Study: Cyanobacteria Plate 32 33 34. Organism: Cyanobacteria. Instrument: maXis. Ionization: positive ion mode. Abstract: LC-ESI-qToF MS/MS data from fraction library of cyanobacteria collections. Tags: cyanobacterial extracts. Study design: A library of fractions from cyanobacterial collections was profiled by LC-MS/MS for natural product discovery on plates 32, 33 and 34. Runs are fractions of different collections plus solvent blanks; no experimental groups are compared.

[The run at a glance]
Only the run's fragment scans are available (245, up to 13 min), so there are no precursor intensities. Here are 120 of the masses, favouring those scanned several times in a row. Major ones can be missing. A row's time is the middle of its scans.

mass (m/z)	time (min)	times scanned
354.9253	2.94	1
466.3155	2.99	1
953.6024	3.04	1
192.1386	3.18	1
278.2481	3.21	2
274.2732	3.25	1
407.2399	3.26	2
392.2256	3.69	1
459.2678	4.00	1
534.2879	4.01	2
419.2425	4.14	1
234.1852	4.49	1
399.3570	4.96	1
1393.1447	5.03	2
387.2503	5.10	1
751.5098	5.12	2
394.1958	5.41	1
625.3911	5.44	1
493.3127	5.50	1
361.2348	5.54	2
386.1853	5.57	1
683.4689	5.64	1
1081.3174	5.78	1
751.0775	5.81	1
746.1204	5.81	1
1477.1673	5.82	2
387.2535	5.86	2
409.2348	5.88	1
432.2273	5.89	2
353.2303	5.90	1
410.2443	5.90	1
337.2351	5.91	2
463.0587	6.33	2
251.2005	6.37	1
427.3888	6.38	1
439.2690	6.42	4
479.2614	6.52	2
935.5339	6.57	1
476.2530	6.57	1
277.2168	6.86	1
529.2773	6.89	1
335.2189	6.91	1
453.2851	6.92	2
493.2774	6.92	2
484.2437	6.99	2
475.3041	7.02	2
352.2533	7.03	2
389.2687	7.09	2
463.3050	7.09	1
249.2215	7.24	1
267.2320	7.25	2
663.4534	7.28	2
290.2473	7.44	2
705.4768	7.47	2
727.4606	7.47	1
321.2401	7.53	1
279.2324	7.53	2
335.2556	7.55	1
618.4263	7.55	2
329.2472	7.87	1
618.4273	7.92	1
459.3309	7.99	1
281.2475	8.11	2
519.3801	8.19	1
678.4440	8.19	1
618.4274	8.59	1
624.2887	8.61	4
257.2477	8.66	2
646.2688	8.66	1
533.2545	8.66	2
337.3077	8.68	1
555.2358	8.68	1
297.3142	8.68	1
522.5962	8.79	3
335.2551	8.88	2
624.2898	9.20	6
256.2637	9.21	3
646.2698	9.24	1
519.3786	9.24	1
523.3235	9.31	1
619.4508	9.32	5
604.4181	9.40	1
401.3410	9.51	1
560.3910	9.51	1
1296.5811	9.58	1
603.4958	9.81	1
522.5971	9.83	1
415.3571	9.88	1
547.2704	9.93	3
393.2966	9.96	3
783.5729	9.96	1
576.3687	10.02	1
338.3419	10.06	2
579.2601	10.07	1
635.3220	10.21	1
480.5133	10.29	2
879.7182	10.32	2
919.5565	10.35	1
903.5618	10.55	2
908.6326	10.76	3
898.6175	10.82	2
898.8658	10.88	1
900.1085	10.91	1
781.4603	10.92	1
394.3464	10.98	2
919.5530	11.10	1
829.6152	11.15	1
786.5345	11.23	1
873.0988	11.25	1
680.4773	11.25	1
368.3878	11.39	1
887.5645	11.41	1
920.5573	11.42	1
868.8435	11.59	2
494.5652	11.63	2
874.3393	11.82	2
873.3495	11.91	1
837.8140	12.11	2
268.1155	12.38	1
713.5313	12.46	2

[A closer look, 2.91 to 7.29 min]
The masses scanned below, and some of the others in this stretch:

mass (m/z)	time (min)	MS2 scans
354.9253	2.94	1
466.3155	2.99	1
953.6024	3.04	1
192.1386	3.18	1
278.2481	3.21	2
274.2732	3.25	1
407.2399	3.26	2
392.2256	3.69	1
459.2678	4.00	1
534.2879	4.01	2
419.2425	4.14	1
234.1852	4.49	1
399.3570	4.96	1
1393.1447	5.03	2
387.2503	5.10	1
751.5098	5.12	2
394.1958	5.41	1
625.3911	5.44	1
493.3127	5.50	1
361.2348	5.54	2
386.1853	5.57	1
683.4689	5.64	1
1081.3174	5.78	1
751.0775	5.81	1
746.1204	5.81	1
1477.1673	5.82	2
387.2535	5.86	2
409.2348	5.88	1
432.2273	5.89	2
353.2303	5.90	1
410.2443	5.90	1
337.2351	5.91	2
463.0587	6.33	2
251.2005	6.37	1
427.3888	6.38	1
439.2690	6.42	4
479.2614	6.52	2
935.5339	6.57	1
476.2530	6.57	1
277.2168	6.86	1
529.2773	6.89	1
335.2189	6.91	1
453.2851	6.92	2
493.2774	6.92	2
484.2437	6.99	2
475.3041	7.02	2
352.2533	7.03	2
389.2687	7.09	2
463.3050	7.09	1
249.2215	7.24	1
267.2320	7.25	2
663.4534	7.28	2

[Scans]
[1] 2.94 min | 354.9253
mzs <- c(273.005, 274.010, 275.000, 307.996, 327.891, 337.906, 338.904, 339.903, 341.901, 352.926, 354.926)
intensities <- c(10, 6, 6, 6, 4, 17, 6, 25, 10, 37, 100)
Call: Likely inorganic or metal-containing ion.

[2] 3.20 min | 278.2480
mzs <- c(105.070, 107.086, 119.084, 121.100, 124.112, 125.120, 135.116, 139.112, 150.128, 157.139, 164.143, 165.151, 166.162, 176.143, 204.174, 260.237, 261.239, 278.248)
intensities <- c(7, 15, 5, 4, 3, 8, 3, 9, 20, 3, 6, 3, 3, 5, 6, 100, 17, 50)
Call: Ion C18H32NO+, likely [M+H]+ of C18H31NO; structure open.
Ranked candidates for C18H31NO [M+H]+:
  Lepadin B, CCCCC=CC=CC1CCCC2NC(C)C(O)CC12, p=0.39
  other, p=0.61
Peak assignments:
  278.248: C18H32NO+ precursor
  260.237: C18H30N+ (H2O lost)
  204.174: C14H22N+ (C4H10O lost)
  176.143: C12H18N+ (C6H14O lost)
  164.143: C11H18N+ (C7H14O lost)
  150.128: C10H16N+ (C8H16O lost)
  139.112: C9H15O+ (C9H17N lost)
  119.084: C9H11+ (C9H21NO lost)
  107.086: C8H11+ (C10H21NO lost)
  105.070: C8H9+ (C10H23NO lost)

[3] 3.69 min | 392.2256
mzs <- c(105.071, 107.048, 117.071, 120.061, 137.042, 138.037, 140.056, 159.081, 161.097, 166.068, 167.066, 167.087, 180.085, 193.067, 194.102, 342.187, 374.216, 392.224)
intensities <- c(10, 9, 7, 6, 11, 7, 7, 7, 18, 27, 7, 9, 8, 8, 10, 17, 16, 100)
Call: Tentative composition C22H34NO3S+.
Peak assignments:
  392.224: C22H34NO3S+ precursor
  374.216: C22H32NO2S+ (H2O lost)
  342.187: C21H28NOS+
  193.067: C11H13OS+ (C11H21NO2 lost)
  180.085: C10H14NS+
  166.068: C9H12NS+
  161.097: C11H13O+
  159.081: C11H11O+
  138.037: C7H8NS+
  137.042: C8H9S+
  105.071: C8H9+

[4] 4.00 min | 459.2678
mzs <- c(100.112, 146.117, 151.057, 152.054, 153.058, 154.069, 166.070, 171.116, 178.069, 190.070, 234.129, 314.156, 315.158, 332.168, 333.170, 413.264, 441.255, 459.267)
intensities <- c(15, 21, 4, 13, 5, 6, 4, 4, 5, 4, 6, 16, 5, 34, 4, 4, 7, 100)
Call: Tentative composition C26H39N2O3S+.
Peak assignments:
  459.267: C26H39N2O3S+ precursor
  441.255: C26H37N2O2S+ (H2O lost)
  413.264: C25H37N2OS+ (CH2O2 lost)
  332.168: C19H26NO2S+ (C7H13NO lost)
  314.156: C19H24NOS+ (C7H15NO2 lost)
  234.129: C17H16N+
  178.069: C10H12NS+
  171.116: C13H15+
  154.069: C8H12NS+
  152.054: C8H10NS+
  151.057: C9H11S+
  146.117: C7H16NO2+
  100.112: C6H14N+

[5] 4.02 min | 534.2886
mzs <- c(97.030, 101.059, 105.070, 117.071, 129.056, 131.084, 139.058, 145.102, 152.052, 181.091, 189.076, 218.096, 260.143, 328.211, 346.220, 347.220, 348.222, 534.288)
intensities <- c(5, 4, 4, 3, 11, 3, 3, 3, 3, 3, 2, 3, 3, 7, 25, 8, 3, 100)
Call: Fragments with one fitting formula: 145.102 C11H13+, 129.056 C6H9O3+, 105.070 C8H9+. Formula: undetermined. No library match.

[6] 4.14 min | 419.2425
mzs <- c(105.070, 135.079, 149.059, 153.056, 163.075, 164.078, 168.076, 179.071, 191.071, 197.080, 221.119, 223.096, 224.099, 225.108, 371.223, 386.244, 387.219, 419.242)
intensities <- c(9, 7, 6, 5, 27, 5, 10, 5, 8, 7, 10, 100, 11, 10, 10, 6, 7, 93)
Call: Tentative composition C24H35O6+. A better scan would help confirm this.
Ranked candidates for C24H34O6 [M+H]+:
  Mexrenoic acid, COC(=O)C1CC2=CC(=O)CCC2(C)C2CCC3(C)C(CCC3(O)CCC(=O)O)C12, p=0.26
  COc1cc(CC(C)C(C)Cc2cc(OC)c(OC)c(OC)c2)cc(OC)c1OC, p=0.07
  other, p=0.67
Peak assignments:
  419.242: C24H35O6+ precursor
  371.223: C23H31O4+ (CH4O2 lost)
  223.096: C12H15O4+ (C12H20O2 lost)
  197.080: C10H13O4+
  191.071: C11H11O3+
  179.071: C10H11O3+
  163.075: C10H11O2+
  149.059: C9H9O2+
  135.079: C9H11O+
  105.070: C8H9+

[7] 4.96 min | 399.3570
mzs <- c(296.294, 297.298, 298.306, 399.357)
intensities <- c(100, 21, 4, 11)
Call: [M+H]+ of C23H46N2O3; probably pendecamaine, CCCCCCCCCCCCCCCC(=O)NCCC[N+](C)(C)CC(=O)[O-] or a near isomer. Class: Carboxylic acids and derivatives.
Peak assignments:
  399.357: C23H47N2O3+ precursor
  296.294: C19H38NO+ (C4H9NO2 lost)

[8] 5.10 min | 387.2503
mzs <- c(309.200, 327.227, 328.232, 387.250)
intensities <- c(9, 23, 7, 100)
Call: Tentative composition C22H36NaO4+. A better scan would help confirm this.

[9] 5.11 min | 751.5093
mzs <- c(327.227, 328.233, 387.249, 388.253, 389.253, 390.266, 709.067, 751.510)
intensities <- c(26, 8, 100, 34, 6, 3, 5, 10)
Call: Tentative composition C44H72NaO8+.
Peak assignments:
  751.510: C44H72NaO8+ precursor
  387.249: C22H36NaO4+
  327.227: C20H32NaO2+

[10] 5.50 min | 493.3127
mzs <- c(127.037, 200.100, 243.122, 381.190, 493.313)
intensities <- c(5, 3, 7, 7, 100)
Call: Tentatively CC(C)(C)CC(C)(C)c1ccc(OCCOCCOCCOCCOCCOCCO)cc1 (C26H46O7, [M+Na]+). A better scan would help confirm this.
Ranked candidates for C26H46O7 [M+Na]+:
  CC(C)(C)CC(C)(C)c1ccc(OCCOCCOCCOCCOCCOCCO)cc1, p=0.63
  other, p=0.37
Peak assignments:
  493.313: C26H46NaO7+ precursor
  381.190: C18H30NaO7+ (C8H16 lost)
  243.122: C12H19O5+
  127.037: C4H8NaO3+

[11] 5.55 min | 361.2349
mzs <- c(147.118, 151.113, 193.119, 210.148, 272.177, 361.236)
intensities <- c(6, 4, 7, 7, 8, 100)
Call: Tentative composition C22H33O4+. A better scan would help confirm this.

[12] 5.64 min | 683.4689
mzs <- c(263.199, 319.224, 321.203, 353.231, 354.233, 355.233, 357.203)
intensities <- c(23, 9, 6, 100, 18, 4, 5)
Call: Tentative composition C36H68NaO10+.
Peak assignments:
  321.203: C17H30NaO4+
  319.224: C18H32NaO3+

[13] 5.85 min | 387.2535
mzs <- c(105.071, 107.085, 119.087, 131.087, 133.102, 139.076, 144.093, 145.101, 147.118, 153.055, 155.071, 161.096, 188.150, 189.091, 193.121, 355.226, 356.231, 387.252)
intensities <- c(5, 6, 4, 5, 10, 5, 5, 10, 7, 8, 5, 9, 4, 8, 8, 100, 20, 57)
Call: Ion C24H35O4+, likely [M+H]+ of C24H34O4; structure open.
Peak assignments:
  387.252: C24H35O4+ precursor
  355.226: C23H31O3+ (CH4O lost)
  193.121: C12H17O2+ (C12H18O2 lost)
  189.091: C12H13O2+ (C12H22O2 lost)
  161.096: C11H13O+
  155.071: C8H11O3+
  153.055: C8H9O3+
  147.118: C11H15+
  145.101: C11H13+
  139.076: C8H11O2+
  107.085: C8H11+
  105.071: C8H9+

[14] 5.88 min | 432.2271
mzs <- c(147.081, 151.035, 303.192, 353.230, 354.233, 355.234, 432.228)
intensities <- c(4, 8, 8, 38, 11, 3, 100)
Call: Ion C23H36ClNNaO3+, likely [M+Na]+ of C23H36ClNO3; structure open. This ion alone may not settle the call.
Peak assignments:
  432.228: C23H36ClNNaO3+ precursor
  353.230: C21H32NNaO2+•
  303.192: C17H28NaO3+ (C6H8ClN lost)
  147.081: C10H11O+

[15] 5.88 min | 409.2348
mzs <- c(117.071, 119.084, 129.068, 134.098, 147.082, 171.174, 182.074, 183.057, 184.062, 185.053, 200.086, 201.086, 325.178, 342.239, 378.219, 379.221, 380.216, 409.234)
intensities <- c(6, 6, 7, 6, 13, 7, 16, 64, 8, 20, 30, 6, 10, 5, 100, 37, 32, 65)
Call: Elutes with scan 13, and the two masses fit one molecule, C24H34O4, as [M+H]+ there and [M+Na]+ here. That would make the ion C24H34NaO4+.

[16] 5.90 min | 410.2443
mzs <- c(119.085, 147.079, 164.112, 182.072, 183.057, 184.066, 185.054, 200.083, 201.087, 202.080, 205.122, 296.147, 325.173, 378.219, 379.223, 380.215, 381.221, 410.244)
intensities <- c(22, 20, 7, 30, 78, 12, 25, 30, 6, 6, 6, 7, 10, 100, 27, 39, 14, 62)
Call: Elutes with scan 14, and the two masses fit one molecule, C23H36ClNO3, as [M+Na]+ there and [M+H]+ here. So this ion is probably C23H37ClNO3+.
Ranked candidates for C23H36ClNO3 [M+H]+:
  Malyngamide Y, CCCCCC(CC=CCCC(=O)NCC(=CCl)C1=CCCC(C)C1=O)OC, p=0.39
  CCCCCC(CC=CCCC(=O)NCCC(=CCl)C1=CCCCC1=O)OC (in silico), p=0.03
  other, p=0.58
Peak assignments:
  410.244: C23H37ClNO3+ precursor
  378.219: C22H33ClNO2+ (CH4O lost)
  325.173: C22H26Cl+
  205.122: C13H17O2+
  200.083: C10H15ClNO+
  183.057: C10H12ClO+
  182.072: C10H13ClN+
  147.079: C10H11O+
  119.085: C9H11+

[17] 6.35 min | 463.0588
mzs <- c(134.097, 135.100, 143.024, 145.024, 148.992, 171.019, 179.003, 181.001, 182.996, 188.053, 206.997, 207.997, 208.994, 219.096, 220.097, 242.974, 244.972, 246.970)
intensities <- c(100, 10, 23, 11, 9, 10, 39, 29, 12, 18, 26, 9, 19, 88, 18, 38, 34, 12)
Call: Fragments with one fitting formula: 134.097 C9H12N+. Candidate ion formulas, none certain: C15H19N4O9S2+, score 0.25. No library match.

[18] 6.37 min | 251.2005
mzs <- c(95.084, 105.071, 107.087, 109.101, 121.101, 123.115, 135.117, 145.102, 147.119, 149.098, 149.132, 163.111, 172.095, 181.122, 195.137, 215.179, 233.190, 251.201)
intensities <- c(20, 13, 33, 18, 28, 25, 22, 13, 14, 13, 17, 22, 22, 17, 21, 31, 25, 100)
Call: Ion formula C16H27O2+; adduct and structure open. Class: Fatty Acyls.
Peak assignments:
  251.201: C16H27O2+ precursor
  233.190: C16H25O+ (H2O lost)
  215.179: C16H23+ (2 H2O lost)
  195.137: C12H19O2+ (C4H8 lost)
  181.122: C11H17O2+ (C5H10 lost)
  163.111: C11H15O+ (C5H12O lost)
  149.132: C11H17+ (C5H10O2 lost)
  135.117: C10H15+ (C6H12O2 lost)
  121.101: C9H13+ (C7H14O2 lost)
  109.101: C8H13+ (C8H14O2 lost)

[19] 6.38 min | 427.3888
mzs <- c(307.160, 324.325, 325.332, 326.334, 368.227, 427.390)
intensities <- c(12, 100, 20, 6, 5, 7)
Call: Tentatively carboxymethyl-dimethyl-[3-(octadecanoylamino)propyl]azanium, CCCCCCCCCCCCCCCCCC(=O)NCCC[N+](C)(C)CC(=O)[O-] or a related isomer (C25H50N2O3, [M+H]+).
Peak assignments:
  427.390: C25H51N2O3+ precursor
  324.325: C21H42NO+ (C4H9NO2 lost)

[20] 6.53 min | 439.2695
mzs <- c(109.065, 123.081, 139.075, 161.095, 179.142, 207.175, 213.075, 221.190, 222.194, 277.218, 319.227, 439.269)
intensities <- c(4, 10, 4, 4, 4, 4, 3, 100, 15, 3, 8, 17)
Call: Tentative composition C24H39O7+.
Peak assignments:
  439.269: C24H39O7+ precursor
  319.227: C20H31O3+ (C4H8O4 lost)
  221.190: C15H25O+
  207.175: C14H23O+
  179.142: C12H19O+
  123.081: C8H11O+
  109.065: C7H9O+

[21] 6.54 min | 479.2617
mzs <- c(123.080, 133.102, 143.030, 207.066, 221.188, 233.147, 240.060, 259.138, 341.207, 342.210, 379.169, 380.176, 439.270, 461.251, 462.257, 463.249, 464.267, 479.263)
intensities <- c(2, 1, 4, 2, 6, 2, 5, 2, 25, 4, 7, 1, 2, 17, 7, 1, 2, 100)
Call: Ion C24H40NaO8+, likely [M+Na]+ of C24H40O8; structure open.
Peak assignments:
  479.263: C24H40NaO8+ precursor
  461.251: C24H38NaO7+ (H2O lost)
  439.270: C24H39O7+ (HNaO lost)
  341.207: C20H30NaO3+ (C4H10O5 lost)
  221.188: C13H26NaO+
  207.066: C11H11O4+
  133.102: C10H13+
  123.080: C8H11O+

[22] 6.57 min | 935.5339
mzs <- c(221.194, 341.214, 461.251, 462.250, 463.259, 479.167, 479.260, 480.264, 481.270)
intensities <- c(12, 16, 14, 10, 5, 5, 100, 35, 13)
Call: Elutes with scan 21, and together they fit one molecule, C24H40O8, as [M+Na]+ there and [2M+Na]+ here. So this ion is probably C48H80NaO16+.

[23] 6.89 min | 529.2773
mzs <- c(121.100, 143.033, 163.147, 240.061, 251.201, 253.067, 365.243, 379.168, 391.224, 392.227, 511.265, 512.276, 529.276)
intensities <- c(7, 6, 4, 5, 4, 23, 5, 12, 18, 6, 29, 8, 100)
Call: Tentative composition C28H42NaO8+.
Peak assignments:
  529.276: C28H42NaO8+ precursor
  512.276: C28H41NaO7+•
  511.265: C28H40NaO7+ (H2O lost)
  365.243: C23H34NaO2+ (C5H8O6 lost)
  253.067: C10H14NaO6+
  251.201: C16H27O2+
  143.033: C6H7O4+
  121.100: C9H13+

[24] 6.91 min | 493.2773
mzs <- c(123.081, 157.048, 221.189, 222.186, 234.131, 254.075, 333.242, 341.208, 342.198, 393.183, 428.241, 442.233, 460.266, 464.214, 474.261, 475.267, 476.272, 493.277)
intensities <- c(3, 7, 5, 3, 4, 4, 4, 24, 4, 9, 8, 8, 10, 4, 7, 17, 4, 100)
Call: Ion C25H42NaO8+, likely [M+Na]+ of C25H42O8; structure open. A better scan would help confirm this.
Ranked candidates for C25H42O8 [M+Na]+:
  CCCCCC(O)C=CC1C(=O)CC(O)C1CCCCCCC(=O)OC(CO)COC(C)=O, p=0.12
  CCCCCC(O)C=CC1C(=O)CC(O)C1CCCCCCC(=O)OCC(CO)OC(C)=O, p=0.10
  CCCCCC(O)C=CC1C(=O)CC(O)C1CCCCCCC(=O)OCC(O)COC(C)=O, p=0.07
  other, p=0.71
Peak assignments:
  493.277: C25H42NaO8+ precursor
  475.267: C25H40NaO7+ (H2O lost)
  428.241: C22H36O8+•
  341.208: C20H30NaO3+ (C5H12O5 lost)
  157.048: C5H10NaO4+
  123.081: C8H11O+

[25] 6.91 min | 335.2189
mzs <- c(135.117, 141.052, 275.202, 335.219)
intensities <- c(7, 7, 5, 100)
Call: Tentative composition C18H32NaO4+.
Ranked candidates for C18H32O4 [M+Na]+:
  CC(=O)OCCC1C(C)(O)CCC2C(C)(CO)CCCC12C, p=0.22
  CCCCCCCCCCC(OC(C)=O)C1CCCC(=O)O1, p=0.05
  other, p=0.73
Peak assignments:
  335.219: C18H32NaO4+ precursor
  275.202: C18H27O2+
  141.052: C5H10NaO3+ (C13H22O lost)
  135.117: C10H15+

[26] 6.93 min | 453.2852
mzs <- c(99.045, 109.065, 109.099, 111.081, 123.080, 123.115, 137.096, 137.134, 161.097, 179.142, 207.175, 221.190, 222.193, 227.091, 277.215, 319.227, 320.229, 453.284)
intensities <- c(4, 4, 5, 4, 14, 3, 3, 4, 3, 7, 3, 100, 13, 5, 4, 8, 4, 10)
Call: Tentative composition C25H41O7+.
Peak assignments:
  453.284: C25H41O7+ precursor
  319.227: C20H31O3+ (C5H10O4 lost)
  277.215: C18H29O2+ (C7H12O5 lost)
  227.091: C11H15O5+
  221.190: C15H25O+
  179.142: C12H19O+
  123.080: C8H11O+
  109.065: C7H9O+

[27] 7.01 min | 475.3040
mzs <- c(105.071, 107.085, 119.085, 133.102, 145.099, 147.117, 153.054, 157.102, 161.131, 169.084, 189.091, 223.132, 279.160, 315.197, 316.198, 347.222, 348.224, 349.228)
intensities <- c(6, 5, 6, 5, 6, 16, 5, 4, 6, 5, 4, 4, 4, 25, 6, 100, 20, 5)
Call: Fragments with one fitting formula: 147.117 C11H15+, 119.085 C9H11+, 105.071 C8H9+. Formula: undetermined. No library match.

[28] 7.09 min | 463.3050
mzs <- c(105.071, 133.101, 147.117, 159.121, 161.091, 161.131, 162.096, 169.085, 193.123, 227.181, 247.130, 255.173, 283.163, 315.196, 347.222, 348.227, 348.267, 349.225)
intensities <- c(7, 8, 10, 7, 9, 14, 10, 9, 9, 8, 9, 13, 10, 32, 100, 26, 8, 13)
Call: Fragments with one fitting formula: 147.117 C11H15+, 133.101 C10H13+, 105.071 C8H9+. Formula: undetermined. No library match.

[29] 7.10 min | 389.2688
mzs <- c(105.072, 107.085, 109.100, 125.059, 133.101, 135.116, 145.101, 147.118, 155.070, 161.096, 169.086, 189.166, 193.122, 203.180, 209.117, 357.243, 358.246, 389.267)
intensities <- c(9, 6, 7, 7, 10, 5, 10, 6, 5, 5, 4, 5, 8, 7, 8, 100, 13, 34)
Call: Ion C24H37O4+, likely [M+H]+ of C24H36O4; structure open.
Peak assignments:
  389.267: C24H37O4+ precursor
  357.243: C23H33O3+ (CH4O lost)
  209.117: C12H17O3+ (C12H20O lost)
  203.180: C15H23+ (C9H14O4 lost)
  193.122: C12H17O2+ (C12H20O2 lost)
  169.086: C9H13O3+
  161.096: C11H13O+
  155.070: C8H11O3+
  145.101: C11H13+
  135.116: C10H15+
  133.101: C10H13+
  125.059: C7H9O2+
  109.100: C8H13+
  107.085: C8H11+

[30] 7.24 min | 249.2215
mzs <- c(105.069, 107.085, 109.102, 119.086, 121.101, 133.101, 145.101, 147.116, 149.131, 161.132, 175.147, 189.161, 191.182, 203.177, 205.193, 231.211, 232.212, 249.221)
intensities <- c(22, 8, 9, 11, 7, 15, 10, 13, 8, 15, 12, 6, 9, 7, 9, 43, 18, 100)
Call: Ion formula C17H29O+; adduct and structure open.
Peak assignments:
  249.221: C17H29O+ precursor
  231.211: C17H27+ (H2O lost)
  175.147: C13H19+ (C4H10O lost)
  161.132: C12H17+ (C5H12O lost)
  147.116: C11H15+ (C6H14O lost)
  133.101: C10H13+ (C7H16O lost)
  121.101: C9H13+ (C8H16O lost)
  119.086: C9H11+ (C8H18O lost)
  107.085: C8H11+ (C9H18O lost)
  105.069: C8H9+ (C9H20O lost)

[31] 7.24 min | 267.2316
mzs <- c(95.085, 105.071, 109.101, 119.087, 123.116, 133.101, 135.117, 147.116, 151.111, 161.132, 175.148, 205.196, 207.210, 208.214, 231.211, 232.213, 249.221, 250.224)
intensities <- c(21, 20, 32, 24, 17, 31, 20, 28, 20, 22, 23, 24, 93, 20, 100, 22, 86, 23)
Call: Ion formula C17H31O2+; adduct and structure open.
Ranked candidates for C17H30O2 [M+H]+:
  5-[(E)-tridec-4-enyl]oxolan-2-one, CCCCCCCCC=CCCCC1CCC(=O)O1, p=0.29
  other, p=0.71
Peak assignments:
  249.221: C17H29O+ (H2O lost)
  231.211: C17H27+ (2 H2O lost)
  207.210: C15H27+ (C2H4O2 lost)
  205.196: C15H25+ (C2H6O2 lost)
  151.111: C10H15O+ (C7H16O lost)
  135.117: C10H15+ (C7H16O2 lost)
  133.101: C10H13+
  123.116: C9H15+ (C8H16O2 lost)
  119.087: C9H11+
  109.101: C8H13+ (C9H18O2 lost)
  105.071: C8H9+
  95.085: C7H11+ (C10H20O2 lost)

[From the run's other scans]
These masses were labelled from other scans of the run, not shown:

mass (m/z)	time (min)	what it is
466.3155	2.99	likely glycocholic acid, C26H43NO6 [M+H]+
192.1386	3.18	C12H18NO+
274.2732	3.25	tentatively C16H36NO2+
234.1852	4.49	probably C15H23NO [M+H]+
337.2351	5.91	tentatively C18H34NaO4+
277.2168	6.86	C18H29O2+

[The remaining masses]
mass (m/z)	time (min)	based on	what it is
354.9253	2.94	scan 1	probably an inorganic or metal-containing ion
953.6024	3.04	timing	probably [2M+Na]+ of the molecule that gives 466.3155 (likely glycocholic acid)
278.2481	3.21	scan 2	probably C18H31NO [M+H]+
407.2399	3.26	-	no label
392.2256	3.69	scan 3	tentatively C22H34NO3S+
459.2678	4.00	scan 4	tentatively C26H39N2O3S+
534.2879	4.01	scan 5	no label
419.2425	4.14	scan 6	tentatively C24H35O6+
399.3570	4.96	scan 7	likely pendecamaine or an isomer, C23H46N2O3 [M+H]+, usually a lab contaminant
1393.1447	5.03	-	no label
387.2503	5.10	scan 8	tentatively C22H36NaO4+
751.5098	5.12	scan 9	tentatively C44H72NaO8+
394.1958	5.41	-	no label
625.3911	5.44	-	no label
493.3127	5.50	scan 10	tentatively CC(C)(C)CC(C)(C)c1ccc(OCCOCCOCCOCCOCCOCCO)cc1, C26H46O7 [M+Na]+, usually a lab contaminant
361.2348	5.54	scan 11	tentatively C22H33O4+
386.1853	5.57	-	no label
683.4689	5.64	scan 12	tentatively C36H68NaO10+
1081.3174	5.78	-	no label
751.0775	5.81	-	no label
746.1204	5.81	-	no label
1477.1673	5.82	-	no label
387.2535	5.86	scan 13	probably C24H34O4 [M+H]+
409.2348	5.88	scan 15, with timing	probably [M+Na]+ of the molecule that gives 387.2535 (C24H34O4)
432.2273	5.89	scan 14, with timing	probably [M+Na]+ of the molecule that gives 410.2443 (C23H36ClNO3)
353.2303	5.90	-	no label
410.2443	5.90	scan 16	probably C23H36ClNO3 [M+H]+
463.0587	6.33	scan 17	no label
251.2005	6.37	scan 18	C16H27O2+
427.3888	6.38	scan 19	tentatively carboxymethyl-dimethyl-[3-(octadecanoylamino)propyl]azanium or an isomer, C25H50N2O3 [M+H]+, usually a lab contaminant
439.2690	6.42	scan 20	tentatively C24H39O7+
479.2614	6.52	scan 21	probably C24H40O8 [M+Na]+
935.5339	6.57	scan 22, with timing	probably [2M+Na]+ of the molecule that gives 479.2614 (C24H40O8)
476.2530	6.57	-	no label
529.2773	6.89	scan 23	tentatively C28H42NaO8+
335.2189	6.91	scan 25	tentatively C18H32NaO4+
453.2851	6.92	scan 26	tentatively C25H41O7+
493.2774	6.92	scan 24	probably C25H42O8 [M+Na]+
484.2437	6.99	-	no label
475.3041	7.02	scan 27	no label
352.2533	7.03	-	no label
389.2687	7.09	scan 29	probably C24H36O4 [M+H]+
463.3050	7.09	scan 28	no label
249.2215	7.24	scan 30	C17H29O+
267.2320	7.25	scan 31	C17H31O2+
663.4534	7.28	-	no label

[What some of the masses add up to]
- At 2.99 min, 2 masses probably come from one molecule, likely glycocholic acid (C26H43NO6): 466.3155 [M+H]+ and 953.6024 [2M+Na]+.
- At 5.86 min, 2 masses probably come from one molecule, C24H34O4: 387.2535 [M+H]+ and 409.2348 [M+Na]+.
- At 5.90 min, 2 masses probably come from one molecule, C23H36ClNO3: 410.2443 [M+H]+ and 432.2273 [M+Na]+.
- At 6.52 min, 2 masses probably come from one molecule, C24H40O8: 479.2614 [M+Na]+ and 935.5339 [2M+Na]+.